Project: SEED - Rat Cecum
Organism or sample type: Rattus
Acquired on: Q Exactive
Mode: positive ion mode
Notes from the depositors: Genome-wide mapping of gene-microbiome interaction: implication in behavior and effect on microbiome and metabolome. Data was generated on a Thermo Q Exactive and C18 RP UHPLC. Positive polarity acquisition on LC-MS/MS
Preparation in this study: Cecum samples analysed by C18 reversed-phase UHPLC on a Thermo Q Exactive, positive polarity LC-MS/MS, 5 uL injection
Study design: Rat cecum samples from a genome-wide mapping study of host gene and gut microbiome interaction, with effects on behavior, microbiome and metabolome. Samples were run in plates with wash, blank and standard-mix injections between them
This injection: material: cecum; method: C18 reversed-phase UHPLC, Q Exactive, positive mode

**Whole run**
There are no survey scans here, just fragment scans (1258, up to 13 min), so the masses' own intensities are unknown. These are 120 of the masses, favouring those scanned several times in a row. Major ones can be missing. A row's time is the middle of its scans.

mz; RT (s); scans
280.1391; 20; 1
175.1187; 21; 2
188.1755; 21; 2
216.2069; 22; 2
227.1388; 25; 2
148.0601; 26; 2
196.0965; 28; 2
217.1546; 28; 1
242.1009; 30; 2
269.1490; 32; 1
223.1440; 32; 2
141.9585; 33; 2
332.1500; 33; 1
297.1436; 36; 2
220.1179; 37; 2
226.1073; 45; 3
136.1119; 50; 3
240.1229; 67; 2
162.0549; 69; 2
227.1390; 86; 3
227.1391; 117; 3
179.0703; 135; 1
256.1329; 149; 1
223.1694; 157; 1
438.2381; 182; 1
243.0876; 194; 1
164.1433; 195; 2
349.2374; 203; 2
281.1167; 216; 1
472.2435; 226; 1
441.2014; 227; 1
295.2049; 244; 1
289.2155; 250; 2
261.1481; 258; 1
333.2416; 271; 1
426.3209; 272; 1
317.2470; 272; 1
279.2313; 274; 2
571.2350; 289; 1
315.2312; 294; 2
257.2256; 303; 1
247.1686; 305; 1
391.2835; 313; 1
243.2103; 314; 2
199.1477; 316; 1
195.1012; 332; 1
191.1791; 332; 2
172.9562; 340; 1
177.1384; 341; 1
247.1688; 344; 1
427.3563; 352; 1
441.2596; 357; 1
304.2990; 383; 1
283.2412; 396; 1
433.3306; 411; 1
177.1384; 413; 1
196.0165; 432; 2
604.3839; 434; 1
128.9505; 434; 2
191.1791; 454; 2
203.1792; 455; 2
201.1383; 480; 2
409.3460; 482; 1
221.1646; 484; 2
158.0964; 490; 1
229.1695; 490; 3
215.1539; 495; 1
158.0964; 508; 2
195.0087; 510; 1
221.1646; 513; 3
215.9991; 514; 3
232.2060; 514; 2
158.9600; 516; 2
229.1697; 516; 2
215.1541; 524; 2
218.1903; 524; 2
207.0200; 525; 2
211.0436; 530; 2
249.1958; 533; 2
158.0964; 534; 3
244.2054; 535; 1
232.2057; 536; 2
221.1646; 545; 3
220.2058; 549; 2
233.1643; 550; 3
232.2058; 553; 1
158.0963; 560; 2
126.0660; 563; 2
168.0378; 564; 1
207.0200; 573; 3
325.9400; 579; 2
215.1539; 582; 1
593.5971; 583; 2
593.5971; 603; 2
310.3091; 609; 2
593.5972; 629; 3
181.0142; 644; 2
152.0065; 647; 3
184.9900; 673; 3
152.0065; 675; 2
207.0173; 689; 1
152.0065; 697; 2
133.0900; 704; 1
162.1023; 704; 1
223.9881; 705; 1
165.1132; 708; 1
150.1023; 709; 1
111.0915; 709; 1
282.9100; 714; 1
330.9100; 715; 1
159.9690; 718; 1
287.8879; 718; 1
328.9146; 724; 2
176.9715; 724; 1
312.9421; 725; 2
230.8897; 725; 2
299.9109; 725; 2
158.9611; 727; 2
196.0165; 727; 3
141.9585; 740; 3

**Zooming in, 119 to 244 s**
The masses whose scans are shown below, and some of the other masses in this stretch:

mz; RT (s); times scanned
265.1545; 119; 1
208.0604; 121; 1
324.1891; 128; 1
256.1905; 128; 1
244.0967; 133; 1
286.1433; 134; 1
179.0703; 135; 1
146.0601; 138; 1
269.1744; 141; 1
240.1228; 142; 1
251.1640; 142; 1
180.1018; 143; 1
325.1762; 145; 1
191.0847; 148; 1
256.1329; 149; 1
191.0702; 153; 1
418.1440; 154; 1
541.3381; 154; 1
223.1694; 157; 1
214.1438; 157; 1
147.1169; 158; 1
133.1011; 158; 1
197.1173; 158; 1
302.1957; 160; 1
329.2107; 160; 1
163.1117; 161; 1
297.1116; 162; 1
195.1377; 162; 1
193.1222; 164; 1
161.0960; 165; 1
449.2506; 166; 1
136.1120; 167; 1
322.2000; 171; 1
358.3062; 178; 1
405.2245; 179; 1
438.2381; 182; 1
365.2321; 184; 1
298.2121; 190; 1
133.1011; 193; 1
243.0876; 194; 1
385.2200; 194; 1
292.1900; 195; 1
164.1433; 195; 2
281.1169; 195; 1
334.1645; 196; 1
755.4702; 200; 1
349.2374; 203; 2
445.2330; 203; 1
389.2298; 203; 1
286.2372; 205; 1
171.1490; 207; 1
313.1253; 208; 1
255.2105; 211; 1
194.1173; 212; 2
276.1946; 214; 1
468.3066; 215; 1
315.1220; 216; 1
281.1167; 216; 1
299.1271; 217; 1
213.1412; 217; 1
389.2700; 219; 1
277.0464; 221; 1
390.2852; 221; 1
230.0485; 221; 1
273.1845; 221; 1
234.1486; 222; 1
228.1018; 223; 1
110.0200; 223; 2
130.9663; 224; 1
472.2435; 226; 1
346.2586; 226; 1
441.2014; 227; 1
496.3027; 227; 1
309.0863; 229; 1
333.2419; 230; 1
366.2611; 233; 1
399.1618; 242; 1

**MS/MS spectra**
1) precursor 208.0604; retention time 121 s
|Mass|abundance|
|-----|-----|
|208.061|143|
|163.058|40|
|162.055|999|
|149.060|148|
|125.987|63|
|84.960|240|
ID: Likely formula C10H9NO4 ([M+H]+, ion C10H10NO4+).
Fragment ions: 208.061 C10H10NO4+ (precursor) | 162.055 C9H8NO2+ | 149.060 C9H9O2+

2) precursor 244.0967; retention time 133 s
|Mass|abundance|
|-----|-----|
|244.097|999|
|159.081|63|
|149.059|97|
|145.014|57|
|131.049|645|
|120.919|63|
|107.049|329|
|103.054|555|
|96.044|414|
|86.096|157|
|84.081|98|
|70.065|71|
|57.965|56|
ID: Ion formula C14H14NO3+; adduct and structure open.
Fragment ions: 244.097 C14H14NO3+ (precursor) | 159.081 C11H11O+ | 149.059 C9H9O2+ | 131.049 C9H7O+ | 107.049 C7H7O+ | 103.054 C8H7+ | 96.044 C5H6NO+ | 70.065 C4H8N+

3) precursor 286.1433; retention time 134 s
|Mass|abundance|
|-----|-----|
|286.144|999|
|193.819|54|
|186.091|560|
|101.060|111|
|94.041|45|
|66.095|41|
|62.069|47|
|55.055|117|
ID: Ion formula C17H20NO3+; adduct and structure open.
Fragment ions: 286.144 C17H20NO3+ (precursor) | 186.091 C12H12NO+ | 101.060 C5H9O2+ | 55.055 C4H7+

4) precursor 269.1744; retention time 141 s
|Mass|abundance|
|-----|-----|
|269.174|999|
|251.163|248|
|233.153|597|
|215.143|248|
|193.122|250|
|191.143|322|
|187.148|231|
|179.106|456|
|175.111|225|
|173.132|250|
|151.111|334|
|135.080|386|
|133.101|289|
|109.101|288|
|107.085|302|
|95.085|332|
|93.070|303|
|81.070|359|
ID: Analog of Verrucarol (CC1=CC2OC3CC(O)C(C)(C2(CO)CC1)C31CO1); mass difference +2.0157, +H2. That gives C15H24O4 ([M+H]+). The formula is firmer than the structure.
Fragment ions: 269.174 C15H25O4+ (precursor) | 251.163 C15H23O3+ | 233.153 C15H21O2+ | 215.143 C15H19O+ | 191.143 C13H19O+ | 187.148 C14H19+ | 175.111 C12H15O+ | 173.132 C13H17+ | 135.080 C9H11O+ | 133.101 C10H13+ | 109.101 C8H13+ | 107.085 C8H11+ | 95.085 C7H11+ | 93.070 C7H9+ | 81.070 C6H9+

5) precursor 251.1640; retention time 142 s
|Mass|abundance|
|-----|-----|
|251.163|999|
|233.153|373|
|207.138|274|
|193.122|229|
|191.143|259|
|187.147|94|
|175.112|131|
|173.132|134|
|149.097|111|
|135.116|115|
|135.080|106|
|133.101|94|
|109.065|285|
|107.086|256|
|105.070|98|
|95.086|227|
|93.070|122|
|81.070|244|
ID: Elutes with scan 4, and the two masses fit one molecule, C15H24O4, as [M+H]+ there and [M+H-H2O]+ here. That would make the ion C15H23O3+.
Fragment ions: 251.163 C15H23O3+ (precursor) | 233.153 C15H21O2+ | 207.138 C13H19O2+ | 193.122 C12H17O2+ | 191.143 C13H19O+ | 187.147 C14H19+ | 175.112 C12H15O+ | 173.132 C13H17+ | 149.097 C10H13O+ | 135.116 C10H15+ | 135.080 C9H11O+ | 133.101 C10H13+ | 109.065 C7H9O+ | 107.086 C8H11+ | 105.070 C8H9+ | 95.086 C7H11+ | 93.070 C7H9+ | 81.070 C6H9+

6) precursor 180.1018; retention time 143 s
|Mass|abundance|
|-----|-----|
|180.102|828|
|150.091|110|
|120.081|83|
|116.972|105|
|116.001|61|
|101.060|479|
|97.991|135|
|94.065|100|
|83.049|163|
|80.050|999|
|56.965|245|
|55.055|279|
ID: Ion formula C10H14NO2+; adduct and structure open.
Candidates for C10H14NO2 [M]+, with the chance of each: carboxybutylpyridinium, O=C(O)CCCC[n+]1ccccc1: 29% | something else: 71%
Fragment ions: 180.102 C10H14NO2+ (precursor) | 150.091 C9H12NO+ | 120.081 C8H10N+ | 101.060 C5H9O2+ | 94.065 C6H8N+ | 83.049 C5H7O+ | 80.050 C5H6N+ | 55.055 C4H7+

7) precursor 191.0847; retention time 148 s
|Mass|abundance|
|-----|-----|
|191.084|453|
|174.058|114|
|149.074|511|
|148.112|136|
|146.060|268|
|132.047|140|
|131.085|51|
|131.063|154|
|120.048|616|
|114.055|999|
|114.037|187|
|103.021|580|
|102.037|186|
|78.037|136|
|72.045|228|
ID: Likely formula C7H14N2O2S ([M+H]+, ion C7H15N2O2S+).
Candidates for C7H14N2O2S [M+H]+, with the chance of each: S-[2-(3-aminopropanoylamino)ethyl] ethanethioate, CC(=O)SCCNC(=O)CCN: 38% | CC(=O)NCCC(=O)SCCN (in silico): 4% | something else: 58%
Fragment ions: 191.084 C7H15N2O2S+ (precursor) | 174.058 C7H12NO2S+ | 149.074 C5H13N2OS+ | 132.047 C5H10NOS+ | 131.063 C5H11N2S+ | 120.048 C4H10NOS+ | 114.055 C5H8NO2+ | 114.037 C5H8NS+ | 103.021 C4H7OS+ | 102.037 C4H8NS+ | 78.037 C2H8NS+ | 72.045 C3H6NO+

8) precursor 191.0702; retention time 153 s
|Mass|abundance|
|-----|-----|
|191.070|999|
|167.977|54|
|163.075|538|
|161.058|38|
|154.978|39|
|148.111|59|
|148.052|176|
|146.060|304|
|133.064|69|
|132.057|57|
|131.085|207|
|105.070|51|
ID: C11H12O4, seen as [M+H-H2O]+; assigned to 3,4-Dimethoxycinnamic acid, COc1ccc(C=CC(=O)O)cc1OC.
Candidates for C11H12O4 [M+H-H2O]+, with the chance of each: 3,4-Dimethoxycinnamic acid, COc1ccc(C=CC(=O)O)cc1OC: 91% | something else: 9%
Fragment ions: 191.070 C11H11O3+ (precursor) | 163.075 C10H11O2+ | 148.052 C9H8O2+• | 133.064 C9H9O+ | 132.057 C9H8O+• | 105.070 C8H9+

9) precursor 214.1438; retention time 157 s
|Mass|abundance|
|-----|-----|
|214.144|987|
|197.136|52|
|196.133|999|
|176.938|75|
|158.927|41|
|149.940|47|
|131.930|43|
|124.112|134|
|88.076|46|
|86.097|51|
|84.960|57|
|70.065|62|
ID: Ion formula C11H20NO3+; adduct and structure open.
Fragment ions: 214.144 C11H20NO3+ (precursor) | 196.133 C11H18NO2+ | 124.112 C8H14N+ | 88.076 C4H10NO+ | 86.097 C5H12N+ | 70.065 C4H8N+

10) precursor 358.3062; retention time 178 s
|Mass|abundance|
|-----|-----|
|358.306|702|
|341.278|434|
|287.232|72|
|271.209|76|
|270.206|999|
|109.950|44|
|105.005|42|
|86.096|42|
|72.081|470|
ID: Likely formula C19H39N3O3 ([M+H]+, ion C19H40N3O3+).
Candidates for C19H39N3O3 [M+H]+, with the chance of each: NCCCCNCCCNC(=O)CCCCCCCCCCC(=O)O (in silico): 14% | NCCCNCCCCNC(=O)CCCCCCCCCCC(=O)O (in silico): 3% | something else: 83%
Fragment ions: 358.306 C19H40N3O3+ (precursor) | 341.278 C19H37N2O3+ | 287.232 C15H31N2O3+ | 270.206 C15H28NO3+ | 86.096 C5H12N+ | 72.081 C4H10N+

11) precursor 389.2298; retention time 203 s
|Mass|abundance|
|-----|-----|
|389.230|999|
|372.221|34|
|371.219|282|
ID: Likely formula C21H34O5 ([M+Na]+, ion C21H34NaO5+).
Candidates for C21H34O5 [M+Na]+, with the chance of each: Arbaprostil, CCCCCC(C)(O)C=CC1C(O)CC(=O)C1CC=CCCCC(=O)O: 48% | 15(R)-15-methyl Prostaglandin D2, CCCCCC(C)(O)C=CC1C(=O)CC(O)C1CC=CCCCC(=O)O: 8% | CCCCC(C)C(O)C=CC1C(O)CC(=O)C1CC=CCCCC(=O)O: 6% | something else: 38%
Fragment ions: 389.230 C21H34NaO5+ (precursor) | 371.219 C21H32NaO4+

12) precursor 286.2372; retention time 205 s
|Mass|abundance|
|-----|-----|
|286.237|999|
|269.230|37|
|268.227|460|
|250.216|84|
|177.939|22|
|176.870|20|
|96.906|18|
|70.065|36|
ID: Likely formula C16H31NO3 ([M+H]+, ion C16H32NO3+).
Candidates for C16H31NO3 [M+H]+, with the chance of each: CC1NC(CCCCCCCCCC(=O)O)CCC1O (in silico): 14% | something else: 86%
Fragment ions: 286.237 C16H32NO3+ (precursor) | 268.227 C16H30NO2+ | 250.216 C16H28NO+ | 70.065 C4H8N+

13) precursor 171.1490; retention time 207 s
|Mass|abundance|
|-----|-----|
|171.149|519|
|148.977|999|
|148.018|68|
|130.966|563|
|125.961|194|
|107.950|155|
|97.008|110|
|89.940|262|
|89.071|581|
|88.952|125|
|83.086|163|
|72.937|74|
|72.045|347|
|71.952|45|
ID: Tentative composition C9H19N2O+. Some main peaks are unassigned, so the spectrum may be mixed.

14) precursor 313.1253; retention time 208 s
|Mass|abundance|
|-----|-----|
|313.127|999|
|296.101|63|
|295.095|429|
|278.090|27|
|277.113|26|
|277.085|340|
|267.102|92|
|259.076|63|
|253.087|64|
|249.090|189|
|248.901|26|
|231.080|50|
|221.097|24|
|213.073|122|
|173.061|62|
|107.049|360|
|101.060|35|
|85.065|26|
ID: Low-mass fragments fit 107.049 C7H7O+, 101.060 C5H9O2+, 85.065 C5H9O+.

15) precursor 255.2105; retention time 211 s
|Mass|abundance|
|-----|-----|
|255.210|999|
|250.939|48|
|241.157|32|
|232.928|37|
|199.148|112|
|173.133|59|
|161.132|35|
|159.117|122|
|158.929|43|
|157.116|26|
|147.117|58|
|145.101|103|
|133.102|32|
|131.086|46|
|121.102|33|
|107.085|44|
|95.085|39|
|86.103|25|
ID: Tentatively androst-5-en-3beta,17beta-diol, CC12CCC(O)CC1=CCC1C2CCC2(C)C(O)CCC12 or a related isomer (C19H30O2, [M+H-2H2O]+).
Candidates for C19H30O2 [M+H-2H2O]+, with the chance of each: androst-5-en-3beta,17beta-diol, CC12CCC(O)CC1=CCC1C2CCC2(C)C(O)CCC12: 38% | CC12C=CCC1C1C(O)CC3CC(O)CCC3(C)C1CC2: 13% | Cetadiol, CC12CCC3C(CC=C4CC(O)CCC43C)C1CC(O)C2: 5% | something else: 44%
Fragment ions: 255.210 C19H27+ (precursor) | 199.148 C15H19+ | 173.133 C13H17+ | 161.132 C12H17+ | 159.117 C12H15+ | 147.117 C11H15+ | 145.101 C11H13+ | 133.102 C10H13+ | 131.086 C10H11+ | 121.102 C9H13+ | 107.085 C8H11+ | 95.085 C7H11+

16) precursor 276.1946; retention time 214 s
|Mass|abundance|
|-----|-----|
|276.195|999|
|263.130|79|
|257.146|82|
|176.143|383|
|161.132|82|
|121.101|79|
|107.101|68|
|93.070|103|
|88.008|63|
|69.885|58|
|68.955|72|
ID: Ion formula C17H26NO2+; adduct and structure open. A better scan would help confirm this.
Fragment ions: 276.195 C17H26NO2+ (precursor) | 176.143 C12H18N+ | 161.132 C12H17+ | 121.101 C9H13+ | 93.070 C7H9+

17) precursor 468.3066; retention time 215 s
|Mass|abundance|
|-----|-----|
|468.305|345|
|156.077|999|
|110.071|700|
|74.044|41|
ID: Tentative composition C24H42N3O6+.
Candidates for C24H41N3O6 [M+H]+, with the chance of each: CCCCCCCCC1OOC(CCCCCCCC(=O)NC(Cc2cnc[nH]2)C(=O)O)O1 (in silico): 11% | something else: 89%
Fragment ions: 468.305 C24H42N3O6+ (precursor) | 156.077 C6H10N3O2+ | 110.071 C5H8N3+

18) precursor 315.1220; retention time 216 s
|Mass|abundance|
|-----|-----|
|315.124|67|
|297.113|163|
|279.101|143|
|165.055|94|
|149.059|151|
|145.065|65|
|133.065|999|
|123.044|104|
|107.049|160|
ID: Likely formula C18H18O5 ([M+H]+, ion C18H19O5+).
Candidates for C18H18O5 [M+H]+, with the chance of each: 5-Hydroxyenterolactone, O=C1OCC(Cc2cccc(O)c2)C1Cc1cc(O)cc(O)c1: 26% | 4'-Hydroxyenterolactone, O=C1OCC(Cc2ccc(O)c(O)c2)C1Cc1cccc(O)c1: 10% | 4-Hydroxyenterolactone, O=C1OCC(Cc2cccc(O)c2)C1Cc1ccc(O)c(O)c1: 8% | 6'-Hydroxyenterolactone, O=C1OCC(Cc2cc(O)ccc2O)C1Cc1cccc(O)c1: 4% | 6-Hydroxyenterolactone, O=C1OCC(Cc2cccc(O)c2)C1Cc1cc(O)ccc1O: 4% | something else: 48%
Fragment ions: 315.124 C18H19O5+ (precursor) | 297.113 C18H17O4+ | 279.101 C18H15O3+ | 165.055 C9H9O3+ | 149.059 C9H9O2+ | 145.065 C10H9O+ | 133.065 C9H9O+ | 123.044 C7H7O2+ | 107.049 C7H7O+

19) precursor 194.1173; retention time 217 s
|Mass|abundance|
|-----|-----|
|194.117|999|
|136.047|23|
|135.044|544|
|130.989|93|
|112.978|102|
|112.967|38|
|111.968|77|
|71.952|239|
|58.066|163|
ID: Likely formula C11H16NO2 ([M]+, ion C11H16NO2+).
Candidates for C11H16NO2 [M]+, with the chance of each: (4-carboxyphenyl)methyl-trimethylazanium, C[N+](C)(C)Cc1ccc(C(=O)O)cc1: 48% | (3-carboxyphenyl)methyl-trimethylazanium, C[N+](C)(C)Cc1cccc(C(=O)O)c1: 3% | something else: 49%
Fragment ions: 194.117 C11H16NO2+ (precursor) | 135.044 C8H7O2+ | 58.066 C3H8N+

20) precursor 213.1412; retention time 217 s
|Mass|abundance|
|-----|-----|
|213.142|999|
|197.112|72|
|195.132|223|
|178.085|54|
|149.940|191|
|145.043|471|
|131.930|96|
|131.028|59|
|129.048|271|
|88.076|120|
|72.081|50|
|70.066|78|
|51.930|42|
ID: Reads as inorganic or metal-containing ion. A better scan would help confirm this.

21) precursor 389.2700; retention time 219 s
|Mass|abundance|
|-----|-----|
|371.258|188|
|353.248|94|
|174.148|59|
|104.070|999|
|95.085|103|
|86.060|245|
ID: Low-mass fragments fit 104.070 C4H10NO2+, 95.085 C7H11+, 86.060 C4H8NO+.

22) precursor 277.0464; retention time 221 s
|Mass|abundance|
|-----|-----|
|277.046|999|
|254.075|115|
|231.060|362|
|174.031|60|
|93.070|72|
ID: Ion formula C15H10NaO4+; adduct and structure open. This ion alone may not settle the call.

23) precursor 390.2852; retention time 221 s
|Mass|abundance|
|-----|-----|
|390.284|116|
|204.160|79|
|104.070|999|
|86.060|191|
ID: Tentative formulas, best first: C20H40NO6+ 0.63. If C20H40NO6+: fragment formulas: 204.160 C10H22NO3+, 104.070 C4H10NO2+, 86.060 C4H8NO+.

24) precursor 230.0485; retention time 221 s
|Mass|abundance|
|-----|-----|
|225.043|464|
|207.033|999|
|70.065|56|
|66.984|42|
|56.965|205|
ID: Reads as siloxane background ion.

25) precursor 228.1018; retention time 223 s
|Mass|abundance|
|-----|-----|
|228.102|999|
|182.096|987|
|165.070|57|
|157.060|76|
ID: Likely formula C14H13NO2 ([M+H]+, ion C14H14NO2+).
Fragment ions: 228.102 C14H14NO2+ (precursor) | 182.096 C13H12N+ | 165.070 C13H9+

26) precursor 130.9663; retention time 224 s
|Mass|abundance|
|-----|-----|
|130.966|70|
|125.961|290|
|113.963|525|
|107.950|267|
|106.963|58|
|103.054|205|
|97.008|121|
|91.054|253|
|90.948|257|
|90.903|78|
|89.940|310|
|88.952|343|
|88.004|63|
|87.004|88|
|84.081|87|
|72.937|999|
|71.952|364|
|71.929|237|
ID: Reads as inorganic or metal-containing ion.

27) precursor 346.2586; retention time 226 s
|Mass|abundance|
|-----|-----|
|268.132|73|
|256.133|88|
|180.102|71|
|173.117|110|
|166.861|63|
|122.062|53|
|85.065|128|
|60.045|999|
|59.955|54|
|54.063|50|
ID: Tentative composition C18H36NO5+. A better scan would help confirm this.
Fragment ions: 180.102 C10H14NO2+ | 173.117 C9H17O3+ | 85.065 C5H9O+ | 60.045 C2H6NO+

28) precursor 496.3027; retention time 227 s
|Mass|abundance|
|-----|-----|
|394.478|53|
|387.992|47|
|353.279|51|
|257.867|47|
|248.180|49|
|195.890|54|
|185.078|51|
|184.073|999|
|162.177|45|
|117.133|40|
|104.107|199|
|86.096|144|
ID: Low-mass fragments fit 104.107 C5H14NO+, 86.096 C5H12N+.

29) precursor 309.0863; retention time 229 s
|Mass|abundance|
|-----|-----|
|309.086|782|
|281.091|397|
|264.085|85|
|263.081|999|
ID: [M+H]+ of C17H12N2O4, probably Flazin, O=C(O)c1cc2c([nH]c3ccccc32)c(-c2ccc(CO)o2)n1.
Candidates for C17H12N2O4 [M+H]+, with the chance of each: Flazin, O=C(O)c1cc2c([nH]c3ccccc32)c(-c2ccc(CO)o2)n1: 76% | something else: 24%
Fragment ions: 309.086 C17H13N2O4+ (precursor) | 281.091 C16H13N2O3+ | 263.081 C16H11N2O2+

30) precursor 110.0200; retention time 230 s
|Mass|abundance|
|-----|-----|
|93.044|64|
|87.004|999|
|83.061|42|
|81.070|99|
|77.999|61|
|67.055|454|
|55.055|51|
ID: Reads as inorganic or metal-containing ion. A better scan would help confirm this.

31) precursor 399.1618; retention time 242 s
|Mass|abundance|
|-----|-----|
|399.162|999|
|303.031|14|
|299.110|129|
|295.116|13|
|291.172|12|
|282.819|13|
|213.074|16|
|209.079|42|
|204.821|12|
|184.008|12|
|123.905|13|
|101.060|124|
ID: Likely formula C17H28O9 ([M+Na]+, ion C17H28NaO9+).
Candidates for C17H28O9 [M+Na]+, with the chance of each: COC(=O)CC(C)OC(=O)CC(C)OC(=O)CC(C)OC(=O)CC(C)O (in silico): 13% | CC(=O)OC(C)COC(=O)CC(C)OC(=O)CC(C)OC(=O)CC(C)O (in silico): 3% | something else: 84%
Fragment ions: 399.162 C17H28NaO9+ (precursor) | 299.110 C12H20NaO7+ | 295.116 C13H20NaO6+ | 213.074 C8H14NaO5+ | 101.060 C5H9O2+

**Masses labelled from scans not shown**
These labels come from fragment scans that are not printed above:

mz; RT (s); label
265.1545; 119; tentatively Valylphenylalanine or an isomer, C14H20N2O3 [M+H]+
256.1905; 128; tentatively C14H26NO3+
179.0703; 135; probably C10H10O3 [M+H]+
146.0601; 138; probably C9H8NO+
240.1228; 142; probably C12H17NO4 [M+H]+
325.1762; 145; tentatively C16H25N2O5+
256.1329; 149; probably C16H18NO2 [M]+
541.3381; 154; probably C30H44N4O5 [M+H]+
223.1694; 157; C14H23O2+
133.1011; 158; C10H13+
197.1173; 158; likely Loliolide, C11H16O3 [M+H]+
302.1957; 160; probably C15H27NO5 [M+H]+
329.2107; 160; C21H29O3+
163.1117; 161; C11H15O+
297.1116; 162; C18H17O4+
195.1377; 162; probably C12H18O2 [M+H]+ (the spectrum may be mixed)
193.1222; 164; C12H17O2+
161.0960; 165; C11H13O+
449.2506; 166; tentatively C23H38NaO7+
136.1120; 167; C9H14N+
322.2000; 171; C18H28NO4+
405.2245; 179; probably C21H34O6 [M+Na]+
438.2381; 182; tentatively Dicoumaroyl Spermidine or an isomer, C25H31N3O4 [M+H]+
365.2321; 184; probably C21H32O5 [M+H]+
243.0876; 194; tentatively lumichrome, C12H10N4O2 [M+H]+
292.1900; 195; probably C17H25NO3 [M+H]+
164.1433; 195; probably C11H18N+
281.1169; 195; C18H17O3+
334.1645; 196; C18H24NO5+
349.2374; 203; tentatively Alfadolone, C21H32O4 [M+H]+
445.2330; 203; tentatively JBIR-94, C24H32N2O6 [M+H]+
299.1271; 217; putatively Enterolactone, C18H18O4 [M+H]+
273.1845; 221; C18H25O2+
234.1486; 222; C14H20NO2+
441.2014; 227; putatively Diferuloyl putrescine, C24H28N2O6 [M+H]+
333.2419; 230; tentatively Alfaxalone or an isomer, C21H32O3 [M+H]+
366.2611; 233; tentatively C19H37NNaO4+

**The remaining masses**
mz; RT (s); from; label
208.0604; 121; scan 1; probably C10H9NO4 [M+H]+
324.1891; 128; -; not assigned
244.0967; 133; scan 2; C14H14NO3+
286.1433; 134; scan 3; C17H20NO3+
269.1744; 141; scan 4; probably C15H24O4 [M+H]+
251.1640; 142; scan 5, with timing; probably [M+H-H2O]+ of the molecule that gives 269.1744 (C15H24O4)
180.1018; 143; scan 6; C10H14NO2+
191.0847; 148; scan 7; probably C7H14N2O2S [M+H]+
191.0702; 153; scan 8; 3,4-Dimethoxycinnamic acid, C11H12O4 [M+H-H2O]+
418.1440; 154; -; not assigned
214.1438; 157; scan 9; C11H20NO3+
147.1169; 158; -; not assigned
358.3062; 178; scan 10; probably C19H39N3O3 [M+H]+
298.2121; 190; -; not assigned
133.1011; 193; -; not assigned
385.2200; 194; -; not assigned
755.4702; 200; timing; probably [2M+Na]+ of the molecule that gives 389.2298 (C21H34O5)
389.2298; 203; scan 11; probably C21H34O5 [M+Na]+
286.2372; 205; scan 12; probably C16H31NO3 [M+H]+
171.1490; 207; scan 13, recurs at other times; tentatively C9H19N2O+ (the spectrum may be mixed) (perhaps background, or a peak's tail)
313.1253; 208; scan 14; not assigned
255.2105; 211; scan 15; tentatively androst-5-en-3beta,17beta-diol or an isomer, C19H30O2 [M+H-2H2O]+
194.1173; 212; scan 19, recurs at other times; probably C11H16NO2 [M]+ (perhaps background, or a peak's tail)
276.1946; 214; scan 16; probably C17H26NO2+
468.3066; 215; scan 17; tentatively C24H42N3O6+
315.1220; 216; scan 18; probably C18H18O5 [M+H]+
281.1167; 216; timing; probably [M+H-H2O]+ of the molecule that gives 299.1271 (putatively Enterolactone)
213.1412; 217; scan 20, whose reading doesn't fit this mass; not assigned
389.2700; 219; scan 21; not assigned
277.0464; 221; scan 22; probably C15H10NaO4+
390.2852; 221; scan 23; not assigned
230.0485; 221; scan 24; probably a siloxane background ion
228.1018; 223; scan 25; probably C14H13NO2 [M+H]+
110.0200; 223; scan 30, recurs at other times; probably an inorganic or metal-containing ion (perhaps background, or a peak's tail)
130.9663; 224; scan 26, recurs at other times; probably an inorganic or metal-containing ion (perhaps background, or a peak's tail)
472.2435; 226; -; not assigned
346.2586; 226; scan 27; tentatively C18H36NO5+
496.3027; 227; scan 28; not assigned
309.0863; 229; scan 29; likely Flazin, C17H12N2O4 [M+H]+
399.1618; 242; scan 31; probably C17H28O9 [M+Na]+

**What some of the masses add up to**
- At 141 s, 2 masses probably come from one molecule, C15H24O4: 269.1744 [M+H]+ and 251.1640 [M+H-H2O]+.
- At 203 s, 2 masses probably come from one molecule, C21H34O5: 389.2298 [M+Na]+ and 755.4702 [2M+Na]+.
- At 217 s, 2 masses probably come from one molecule, putatively Enterolactone (C18H18O4): 299.1271 [M+H]+ and 281.1167 [M+H-H2O]+.